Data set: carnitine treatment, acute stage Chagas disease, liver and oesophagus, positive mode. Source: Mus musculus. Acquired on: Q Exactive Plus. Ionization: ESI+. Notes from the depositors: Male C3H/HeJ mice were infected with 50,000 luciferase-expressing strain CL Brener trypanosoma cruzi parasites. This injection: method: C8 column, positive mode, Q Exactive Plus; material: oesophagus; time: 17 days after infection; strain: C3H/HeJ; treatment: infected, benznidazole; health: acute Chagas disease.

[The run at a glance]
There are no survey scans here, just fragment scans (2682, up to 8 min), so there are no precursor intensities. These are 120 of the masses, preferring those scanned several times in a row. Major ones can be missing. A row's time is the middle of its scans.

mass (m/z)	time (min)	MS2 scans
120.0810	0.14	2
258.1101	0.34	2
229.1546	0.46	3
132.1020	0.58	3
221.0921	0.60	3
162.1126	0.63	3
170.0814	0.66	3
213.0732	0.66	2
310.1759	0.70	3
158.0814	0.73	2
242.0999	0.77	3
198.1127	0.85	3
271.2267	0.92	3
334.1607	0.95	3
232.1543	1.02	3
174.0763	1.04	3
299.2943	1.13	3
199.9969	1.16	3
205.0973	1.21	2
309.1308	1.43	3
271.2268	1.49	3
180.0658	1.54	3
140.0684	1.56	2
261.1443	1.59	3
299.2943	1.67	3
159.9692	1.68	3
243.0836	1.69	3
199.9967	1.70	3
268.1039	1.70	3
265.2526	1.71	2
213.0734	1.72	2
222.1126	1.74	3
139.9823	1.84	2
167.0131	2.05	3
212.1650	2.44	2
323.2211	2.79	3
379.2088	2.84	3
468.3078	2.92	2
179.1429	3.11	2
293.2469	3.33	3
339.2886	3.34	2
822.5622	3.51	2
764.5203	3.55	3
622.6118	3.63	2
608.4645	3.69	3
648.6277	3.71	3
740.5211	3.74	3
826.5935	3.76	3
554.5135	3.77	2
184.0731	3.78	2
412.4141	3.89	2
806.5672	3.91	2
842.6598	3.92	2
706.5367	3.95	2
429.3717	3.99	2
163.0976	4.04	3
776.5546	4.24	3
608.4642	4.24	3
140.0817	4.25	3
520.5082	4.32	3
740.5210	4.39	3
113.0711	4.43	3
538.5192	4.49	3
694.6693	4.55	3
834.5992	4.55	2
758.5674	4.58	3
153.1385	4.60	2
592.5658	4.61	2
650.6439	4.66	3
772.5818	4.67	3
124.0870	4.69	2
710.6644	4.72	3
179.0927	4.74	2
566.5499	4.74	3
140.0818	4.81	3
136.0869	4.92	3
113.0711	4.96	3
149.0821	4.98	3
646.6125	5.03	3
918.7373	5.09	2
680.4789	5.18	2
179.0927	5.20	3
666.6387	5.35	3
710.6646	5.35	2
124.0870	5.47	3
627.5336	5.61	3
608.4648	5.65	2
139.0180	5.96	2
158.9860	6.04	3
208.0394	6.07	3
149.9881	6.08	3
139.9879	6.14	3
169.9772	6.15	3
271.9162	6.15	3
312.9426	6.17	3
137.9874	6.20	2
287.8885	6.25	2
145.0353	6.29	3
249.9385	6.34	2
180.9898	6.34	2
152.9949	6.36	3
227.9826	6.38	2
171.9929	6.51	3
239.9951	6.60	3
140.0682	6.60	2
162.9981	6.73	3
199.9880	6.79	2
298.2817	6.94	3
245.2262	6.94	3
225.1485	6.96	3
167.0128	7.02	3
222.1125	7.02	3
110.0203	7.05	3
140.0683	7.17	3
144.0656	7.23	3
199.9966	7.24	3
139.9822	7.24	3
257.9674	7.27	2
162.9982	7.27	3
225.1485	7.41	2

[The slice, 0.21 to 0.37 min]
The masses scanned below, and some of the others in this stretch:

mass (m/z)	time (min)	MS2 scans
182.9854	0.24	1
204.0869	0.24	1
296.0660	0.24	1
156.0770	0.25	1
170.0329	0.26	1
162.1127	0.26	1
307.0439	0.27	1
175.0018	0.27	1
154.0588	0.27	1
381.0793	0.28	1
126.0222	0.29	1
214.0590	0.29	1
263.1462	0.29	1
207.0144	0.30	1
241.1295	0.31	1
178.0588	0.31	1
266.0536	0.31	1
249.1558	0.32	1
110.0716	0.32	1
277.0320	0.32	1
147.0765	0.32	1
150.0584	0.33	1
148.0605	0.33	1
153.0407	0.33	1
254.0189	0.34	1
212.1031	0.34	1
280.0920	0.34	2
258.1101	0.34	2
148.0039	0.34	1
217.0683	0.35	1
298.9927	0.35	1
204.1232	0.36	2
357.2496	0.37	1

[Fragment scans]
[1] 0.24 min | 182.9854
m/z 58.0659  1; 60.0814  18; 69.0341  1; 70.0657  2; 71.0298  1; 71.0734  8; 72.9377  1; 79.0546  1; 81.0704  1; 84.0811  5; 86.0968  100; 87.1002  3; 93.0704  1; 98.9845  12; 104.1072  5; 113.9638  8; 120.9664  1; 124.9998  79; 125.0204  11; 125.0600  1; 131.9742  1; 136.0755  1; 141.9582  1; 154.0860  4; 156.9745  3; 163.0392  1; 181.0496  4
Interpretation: Reads as iron adduct ion (FeC5H7N2O2+). This scan alone may not settle the call.

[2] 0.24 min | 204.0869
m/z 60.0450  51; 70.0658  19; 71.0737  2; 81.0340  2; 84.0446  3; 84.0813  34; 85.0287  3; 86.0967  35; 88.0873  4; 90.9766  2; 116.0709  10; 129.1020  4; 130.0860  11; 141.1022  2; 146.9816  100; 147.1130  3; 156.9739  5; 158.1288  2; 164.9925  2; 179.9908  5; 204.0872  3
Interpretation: Ion formula C8H14NO5+; adduct and structure open. This scan alone may not settle the call.
Possible structures for C8H15NO6 [M+H-H2O]+ (probability): N-Acetyl-glucopyranosylamine, CC(=O)NC1OC(CO)C(O)C(O)C1O 0.09; N-acetylglucosamine, CC(=O)NC1C(O)OC(CO)C(O)C1O 0.03; not listed 0.88
Assigned peaks: 60.0450 C2H6NO+; 70.0658 C4H8N+; 84.0813 C5H10N+; 86.0967 C5H12N+; 116.0709 C5H10NO2+; 130.0860 C6H12NO2+; 204.0872 C8H14NO5+ precursor

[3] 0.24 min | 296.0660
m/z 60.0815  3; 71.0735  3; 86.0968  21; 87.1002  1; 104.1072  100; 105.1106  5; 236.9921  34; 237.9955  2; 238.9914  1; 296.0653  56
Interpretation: [M+K]+ of C8H20NO6P: Glycero-3-phosphocholine, C[N+](C)(C)CCOP(=O)([O-])OCC(O)CO.
Possible structures for C8H20NO6P [M+K]+ (probability): Glycero-3-phosphocholine, C[N+](C)(C)CCOP(=O)([O-])OCC(O)CO 0.95; not listed 0.05
Assigned peaks: 86.0968 C5H12N+; 104.1072 C5H14NO+ choline; 236.9921 C5H11KO6P+ from *CCOP(=O)([O-])OCC(O)CO; 296.0653 C8H20KNO6P+ precursor

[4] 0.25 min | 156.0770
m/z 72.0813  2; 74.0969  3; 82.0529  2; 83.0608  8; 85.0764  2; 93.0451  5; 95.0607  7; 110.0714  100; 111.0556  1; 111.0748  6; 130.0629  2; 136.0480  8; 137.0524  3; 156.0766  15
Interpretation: [M+H]+ of histidine (C6H9N3O2); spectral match. C(N)(Cc1cnc[nH]1)C(=O)O.
Assigned peaks: 83.0608 C4H7N2+ from *Cc1cnc[nH]1; 93.0451 C5H5N2+; 95.0607 C5H7N2+; 110.0714 C5H8N3+ histidine immonium; 156.0766 C6H10N3O2+ precursor

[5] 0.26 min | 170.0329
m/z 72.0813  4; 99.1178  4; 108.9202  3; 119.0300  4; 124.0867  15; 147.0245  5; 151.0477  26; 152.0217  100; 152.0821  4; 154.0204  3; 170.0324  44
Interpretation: Ion formula probably C4H9KN3O2+. Another ion of the same compound would help confirm this.
Assigned peaks: 152.0217 C4H7KN3O+; 170.0324 C4H9KN3O2+ precursor

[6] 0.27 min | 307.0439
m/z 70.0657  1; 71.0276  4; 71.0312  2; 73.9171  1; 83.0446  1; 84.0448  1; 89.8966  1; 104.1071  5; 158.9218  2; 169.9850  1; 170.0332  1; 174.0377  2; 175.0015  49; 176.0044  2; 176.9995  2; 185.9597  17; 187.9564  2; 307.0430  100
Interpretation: Tentatively Inosine, O=c1nc[nH]c2c1ncn2C1OC(CO)C(O)C1O (C10H12N4O5, [M+K]+). Another ion of the same compound would help confirm this.
Assigned peaks: 175.0015 C5H4KN4O+; 307.0430 C10H12KN4O5+ precursor

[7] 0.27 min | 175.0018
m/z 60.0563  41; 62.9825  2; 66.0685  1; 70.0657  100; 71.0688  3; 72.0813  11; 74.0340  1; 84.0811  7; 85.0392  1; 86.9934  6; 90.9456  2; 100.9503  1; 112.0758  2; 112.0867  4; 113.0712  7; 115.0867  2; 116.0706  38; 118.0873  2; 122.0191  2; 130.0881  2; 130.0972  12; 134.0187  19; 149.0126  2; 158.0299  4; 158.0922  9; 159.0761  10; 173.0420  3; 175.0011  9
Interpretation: Unassigned.

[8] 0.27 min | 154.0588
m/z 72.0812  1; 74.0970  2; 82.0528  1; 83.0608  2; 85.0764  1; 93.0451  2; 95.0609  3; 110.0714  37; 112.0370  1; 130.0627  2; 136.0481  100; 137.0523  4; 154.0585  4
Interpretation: [M+Na]+ of C4H9N3O2, probably Creatine, CN(CC(=O)O)C(=N)N. Another ion of the same compound would help confirm this.
Assigned peaks: 136.0481 C4H7N3NaO+; 154.0585 C4H9N3NaO2+ precursor

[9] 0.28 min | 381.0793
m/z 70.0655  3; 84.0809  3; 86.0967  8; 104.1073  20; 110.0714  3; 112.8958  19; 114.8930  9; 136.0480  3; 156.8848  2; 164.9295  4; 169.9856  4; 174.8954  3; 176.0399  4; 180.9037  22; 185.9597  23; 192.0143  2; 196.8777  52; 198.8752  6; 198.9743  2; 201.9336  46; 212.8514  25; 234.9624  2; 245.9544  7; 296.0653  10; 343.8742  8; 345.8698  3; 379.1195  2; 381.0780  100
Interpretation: Likely inorganic or metal-containing ion.

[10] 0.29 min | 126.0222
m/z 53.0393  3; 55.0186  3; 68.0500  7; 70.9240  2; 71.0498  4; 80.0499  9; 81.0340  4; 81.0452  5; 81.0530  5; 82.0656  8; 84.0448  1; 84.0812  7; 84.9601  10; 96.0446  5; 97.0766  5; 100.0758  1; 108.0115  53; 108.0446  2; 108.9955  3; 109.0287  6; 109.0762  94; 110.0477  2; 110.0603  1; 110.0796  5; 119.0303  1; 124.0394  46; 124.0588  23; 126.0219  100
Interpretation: Ion formula C2H8NO3S+; adduct and structure open.

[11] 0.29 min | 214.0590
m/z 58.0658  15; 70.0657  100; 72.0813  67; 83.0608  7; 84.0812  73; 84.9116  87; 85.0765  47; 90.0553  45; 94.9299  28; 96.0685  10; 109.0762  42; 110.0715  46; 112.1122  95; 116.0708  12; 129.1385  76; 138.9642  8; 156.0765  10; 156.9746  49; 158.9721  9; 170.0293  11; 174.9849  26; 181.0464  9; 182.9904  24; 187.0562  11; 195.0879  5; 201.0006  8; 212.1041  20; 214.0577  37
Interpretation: Tentatively Citrulline, NC(=O)NCCCC(N)C(=O)O (C6H13N3O3, [M+K]+). The call may need more than this one scan.
Possible structures for C6H13N3O3 [M+K]+ (probability): Citrulline, NC(=O)NCCCC(N)C(=O)O 0.51; not listed 0.49
Assigned peaks: 58.0658 C3H8N+; 70.0657 C4H8N+; 72.0813 C4H10N+; 83.0608 C4H7N2+; 84.0812 C5H10N+; 85.0765 C4H9N2+; 90.0553 C3H8NO2+; 109.0762 C6H9N2+; 110.0715 C5H8N3+; 116.0708 C5H10NO2+; 156.0765 C6H10N3O2+; 214.0577 C6H13KN3O3+ precursor

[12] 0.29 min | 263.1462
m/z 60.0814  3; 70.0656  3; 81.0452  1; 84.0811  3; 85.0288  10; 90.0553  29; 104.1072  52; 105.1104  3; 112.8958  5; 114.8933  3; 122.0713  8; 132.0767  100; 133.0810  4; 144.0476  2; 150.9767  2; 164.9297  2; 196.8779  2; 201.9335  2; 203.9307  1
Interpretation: Comes out with scan 8, and together they fit one molecule, C4H9N3O2, as [M+Na]+ there and [2M+H]+ here. Tentatively Creatine, CN(CC(=O)O)C(=N)N (C4H9N3O2, [2M+H]+). Another ion of the same compound would help confirm this.
Assigned peaks: 85.0288 C4H5O2+; 90.0553 C3H8NO2+; 104.1072 C5H14NO+; 122.0713 C6H8N3+; 132.0767 C4H10N3O2+

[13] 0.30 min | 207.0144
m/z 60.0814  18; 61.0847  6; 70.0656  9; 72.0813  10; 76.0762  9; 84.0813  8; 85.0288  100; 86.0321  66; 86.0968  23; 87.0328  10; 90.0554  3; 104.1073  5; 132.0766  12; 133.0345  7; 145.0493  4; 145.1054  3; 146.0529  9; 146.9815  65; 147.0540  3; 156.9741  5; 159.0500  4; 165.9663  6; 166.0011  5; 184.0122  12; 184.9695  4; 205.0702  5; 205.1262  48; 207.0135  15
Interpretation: Unknown.

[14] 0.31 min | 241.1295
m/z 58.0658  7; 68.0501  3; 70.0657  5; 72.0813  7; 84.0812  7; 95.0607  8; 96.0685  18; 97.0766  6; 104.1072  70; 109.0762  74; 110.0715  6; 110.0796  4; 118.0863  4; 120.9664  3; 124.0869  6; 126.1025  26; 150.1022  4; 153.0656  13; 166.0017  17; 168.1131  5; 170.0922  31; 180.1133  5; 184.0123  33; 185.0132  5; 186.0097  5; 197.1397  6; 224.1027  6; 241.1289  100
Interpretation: [M+H]+ of C10H16N4O3, probably Anserine, Cn1cncc1CC(NC(=O)CCN)C(=O)O.
Possible structures for C10H16N4O3 [M+H]+ (probability): Anserine, Cn1cncc1CC(NC(=O)CCN)C(=O)O 0.84; Balenine, Cn1cnc(CC(NC(=O)CCN)C(=O)O)c1 0.03; not listed 0.13
Assigned peaks: 58.0658 C3H8N+; 68.0501 C4H6N+; 70.0657 C4H8N+; 72.0813 C4H10N+; 84.0812 C5H10N+; 95.0607 C5H7N2+ from *Cc1cncn1C; 97.0766 C5H9N2+ from *Cc1cncn1C; 104.1072 C5H14NO+; 109.0762 C6H9N2+; 110.0715 C5H8N3+ histidine immonium; 118.0863 C5H12NO2+; 124.0869 C6H10N3+; 126.1025 C6H12N3+; 150.1022 C8H12N3+; 153.0656 C7H9N2O2+ from *C(Cc1cncn1C)C(=O)O; 168.1131 C8H14N3O+; 170.0922 C7H12N3O2+ from *NC(Cc1cncn1C)C(=O)O; 180.1133 C9H14N3O+; 197.1397 C9H17N4O+; 224.1027 C10H14N3O3+; 241.1289 C10H17N4O3+ precursor

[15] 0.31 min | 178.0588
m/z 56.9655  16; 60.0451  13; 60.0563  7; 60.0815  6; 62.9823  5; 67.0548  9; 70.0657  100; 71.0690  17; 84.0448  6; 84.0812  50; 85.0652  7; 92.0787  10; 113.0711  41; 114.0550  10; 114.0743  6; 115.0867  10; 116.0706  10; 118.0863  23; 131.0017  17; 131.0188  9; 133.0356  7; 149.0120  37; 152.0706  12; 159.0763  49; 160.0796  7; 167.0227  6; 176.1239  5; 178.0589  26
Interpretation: Comes out with scan 4, and the two masses fit one molecule, C6H9N3O2, as [M+H]+ there and [M+Na]+ here. So this ion is probably C6H9N3NaO2+.

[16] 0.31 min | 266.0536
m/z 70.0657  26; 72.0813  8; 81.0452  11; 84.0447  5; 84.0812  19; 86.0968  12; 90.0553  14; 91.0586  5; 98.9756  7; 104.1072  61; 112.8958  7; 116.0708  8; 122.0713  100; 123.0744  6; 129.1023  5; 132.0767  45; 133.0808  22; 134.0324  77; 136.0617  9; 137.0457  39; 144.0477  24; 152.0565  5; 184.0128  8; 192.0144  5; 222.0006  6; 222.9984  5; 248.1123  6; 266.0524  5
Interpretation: Fragments with one fitting formula: 122.0713 C6H8N3+, 116.0708 C5H10NO2+, 90.0553 C3H8NO2+, 86.0968 C5H12N+, 84.0812 C5H10N+, 81.0452 C4H5N2+, 72.0813 C4H10N+, 70.0657 C4H8N+.

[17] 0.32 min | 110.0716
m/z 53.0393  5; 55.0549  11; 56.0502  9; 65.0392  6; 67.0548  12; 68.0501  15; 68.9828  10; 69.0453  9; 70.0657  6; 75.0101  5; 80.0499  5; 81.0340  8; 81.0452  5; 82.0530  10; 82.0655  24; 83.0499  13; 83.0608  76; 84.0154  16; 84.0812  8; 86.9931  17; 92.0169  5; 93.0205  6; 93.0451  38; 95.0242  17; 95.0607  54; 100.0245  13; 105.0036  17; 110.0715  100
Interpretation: Ion formula C5H8N3+; adduct and structure open. Possibly formed in the source.

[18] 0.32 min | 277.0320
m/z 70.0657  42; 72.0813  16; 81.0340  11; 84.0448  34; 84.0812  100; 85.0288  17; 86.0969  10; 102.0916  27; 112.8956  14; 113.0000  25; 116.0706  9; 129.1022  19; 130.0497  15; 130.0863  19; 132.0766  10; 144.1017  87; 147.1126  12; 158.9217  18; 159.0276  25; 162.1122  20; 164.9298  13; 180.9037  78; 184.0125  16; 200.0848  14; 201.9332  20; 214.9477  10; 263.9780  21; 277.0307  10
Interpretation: Fragments with one fitting formula: 130.0497 C5H8NO3+, 116.0706 C5H10NO2+, 85.0288 C4H5O2+, 84.0448 C4H6NO+, 81.0340 C5H5O+, 72.0813 C4H10N+, 70.0657 C4H8N+.

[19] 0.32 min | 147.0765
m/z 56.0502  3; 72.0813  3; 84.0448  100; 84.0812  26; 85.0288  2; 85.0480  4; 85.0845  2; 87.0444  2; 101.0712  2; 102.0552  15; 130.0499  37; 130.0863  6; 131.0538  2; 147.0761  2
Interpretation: Neutral formula C5H10N2O3 ([M+H]+); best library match Glutamine, SMILES N=C(O)CCC(N)C(=O)O.
Assigned peaks: 56.0502 C3H6N+; 84.0448 C4H6NO+; 85.0288 C4H5O2+; 101.0712 C4H9N2O+; 102.0552 C4H8NO2+; 130.0499 C5H8NO3+; 147.0761 C5H11N2O3+ precursor

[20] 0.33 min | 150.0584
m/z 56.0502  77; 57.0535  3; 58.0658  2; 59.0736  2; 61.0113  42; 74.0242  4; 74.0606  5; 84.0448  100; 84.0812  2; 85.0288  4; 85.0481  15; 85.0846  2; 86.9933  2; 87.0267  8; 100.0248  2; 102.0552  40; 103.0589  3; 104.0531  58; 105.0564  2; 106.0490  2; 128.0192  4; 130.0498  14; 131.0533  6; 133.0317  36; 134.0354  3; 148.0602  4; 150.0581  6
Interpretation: Tentative: Methionine (C5H11NO2S, [M+H]+), S(C)CCC(N)C(=O)O, or a close isomer.
Assigned peaks: 56.0502 C3H6N+; 61.0113 C2H5S+; 74.0242 C2H4NO2+; 74.0606 C3H8NO+; 84.0448 C4H6NO+; 85.0288 C4H5O2+; 87.0267 C4H7S+; 102.0552 C4H8NO2+; 104.0531 C4H10NS+; 133.0317 C5H9O2S+; 150.0581 C5H12NO2S+ precursor

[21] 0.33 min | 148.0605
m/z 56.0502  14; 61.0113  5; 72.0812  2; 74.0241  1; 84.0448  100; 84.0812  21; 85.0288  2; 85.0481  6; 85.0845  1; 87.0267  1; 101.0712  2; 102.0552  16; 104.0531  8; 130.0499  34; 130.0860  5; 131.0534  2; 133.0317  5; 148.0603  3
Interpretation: C5H9NO4, seen as [M+H]+. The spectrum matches glutamic acid, NC(CCC(=O)O)C(=O)O (MSI level 2).
Assigned peaks: 56.0502 C3H6N+; 84.0448 C4H6NO+; 85.0288 C4H5O2+; 102.0552 C4H8NO2+; 130.0499 C5H8NO3+; 148.0603 C5H10NO4+ precursor

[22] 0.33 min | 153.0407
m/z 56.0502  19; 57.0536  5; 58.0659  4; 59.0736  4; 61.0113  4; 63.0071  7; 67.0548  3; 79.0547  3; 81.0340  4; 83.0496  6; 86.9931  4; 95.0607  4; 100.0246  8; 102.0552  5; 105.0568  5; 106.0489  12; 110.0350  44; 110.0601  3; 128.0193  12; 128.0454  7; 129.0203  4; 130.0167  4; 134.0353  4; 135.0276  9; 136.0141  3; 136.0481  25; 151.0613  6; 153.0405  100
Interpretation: Likely formula C5H4N4O2 ([M+H]+, ion C5H5N4O2+).

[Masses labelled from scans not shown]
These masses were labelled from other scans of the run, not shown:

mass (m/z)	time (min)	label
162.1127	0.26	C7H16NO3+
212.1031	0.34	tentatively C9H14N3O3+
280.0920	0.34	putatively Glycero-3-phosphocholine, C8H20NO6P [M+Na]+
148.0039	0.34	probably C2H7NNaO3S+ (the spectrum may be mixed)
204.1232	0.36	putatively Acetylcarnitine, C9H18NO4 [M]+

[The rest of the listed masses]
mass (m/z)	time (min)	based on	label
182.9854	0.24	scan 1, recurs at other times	probably an iron adduct ion (perhaps background, or a peak's tail)
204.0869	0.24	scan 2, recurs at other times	probably C8H14NO5+ (perhaps background, or a peak's tail)
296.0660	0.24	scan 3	Glycero-3-phosphocholine, C8H20NO6P [M+K]+
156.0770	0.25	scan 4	putatively histidine, C6H9N3O2 [M+H]+
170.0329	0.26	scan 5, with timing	probably [M+K]+ of the molecule that gives 154.0588 (likely Creatine)
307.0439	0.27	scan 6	tentatively Inosine, C10H12N4O5 [M+K]+
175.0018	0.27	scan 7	no label
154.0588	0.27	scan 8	likely Creatine, C4H9N3O2 [M+Na]+
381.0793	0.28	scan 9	probably an inorganic or metal-containing ion
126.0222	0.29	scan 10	probably C2H8NO3S+
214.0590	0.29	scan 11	tentatively Citrulline, C6H13N3O3 [M+K]+
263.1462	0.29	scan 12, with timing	probably [2M+H]+ of the molecule that gives 154.0588 (likely Creatine)
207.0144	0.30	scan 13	no label
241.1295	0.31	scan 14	likely Anserine, C10H16N4O3 [M+H]+
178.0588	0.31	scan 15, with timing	probably [M+Na]+ of the molecule that gives 156.0770 (putatively histidine)
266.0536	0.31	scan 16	no label
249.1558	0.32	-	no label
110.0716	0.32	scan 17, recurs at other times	probably C5H8N3+ (perhaps background, or a peak's tail)
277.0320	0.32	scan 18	no label
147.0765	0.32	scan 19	putatively Glutamine, C5H10N2O3 [M+H]+
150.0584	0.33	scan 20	tentatively Methionine or an isomer, C5H11NO2S [M+H]+
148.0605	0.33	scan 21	putatively glutamic acid, C5H9NO4 [M+H]+
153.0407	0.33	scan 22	probably C5H4N4O2 [M+H]+
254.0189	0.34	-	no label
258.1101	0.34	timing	probably [M+H]+ of the molecule that gives 280.0920 (putatively Glycero-3-phosphocholine)
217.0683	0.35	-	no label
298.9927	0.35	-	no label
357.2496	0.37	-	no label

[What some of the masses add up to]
- At 0.25 min, 2 masses probably come from one molecule, putatively histidine (C6H9N3O2): 156.0770 [M+H]+ and 178.0588 [M+Na]+.
- At 0.27 min, 3 masses probably come from one molecule, likely Creatine (C4H9N3O2): 154.0588 [M+Na]+, 170.0329 [M+K]+ and 263.1462 [2M+H]+.
- At 0.34 min, 2 masses probably come from one molecule, putatively Glycero-3-phosphocholine (C8H20NO6P): 280.0920 [M+Na]+ and 258.1101 [M+H]+.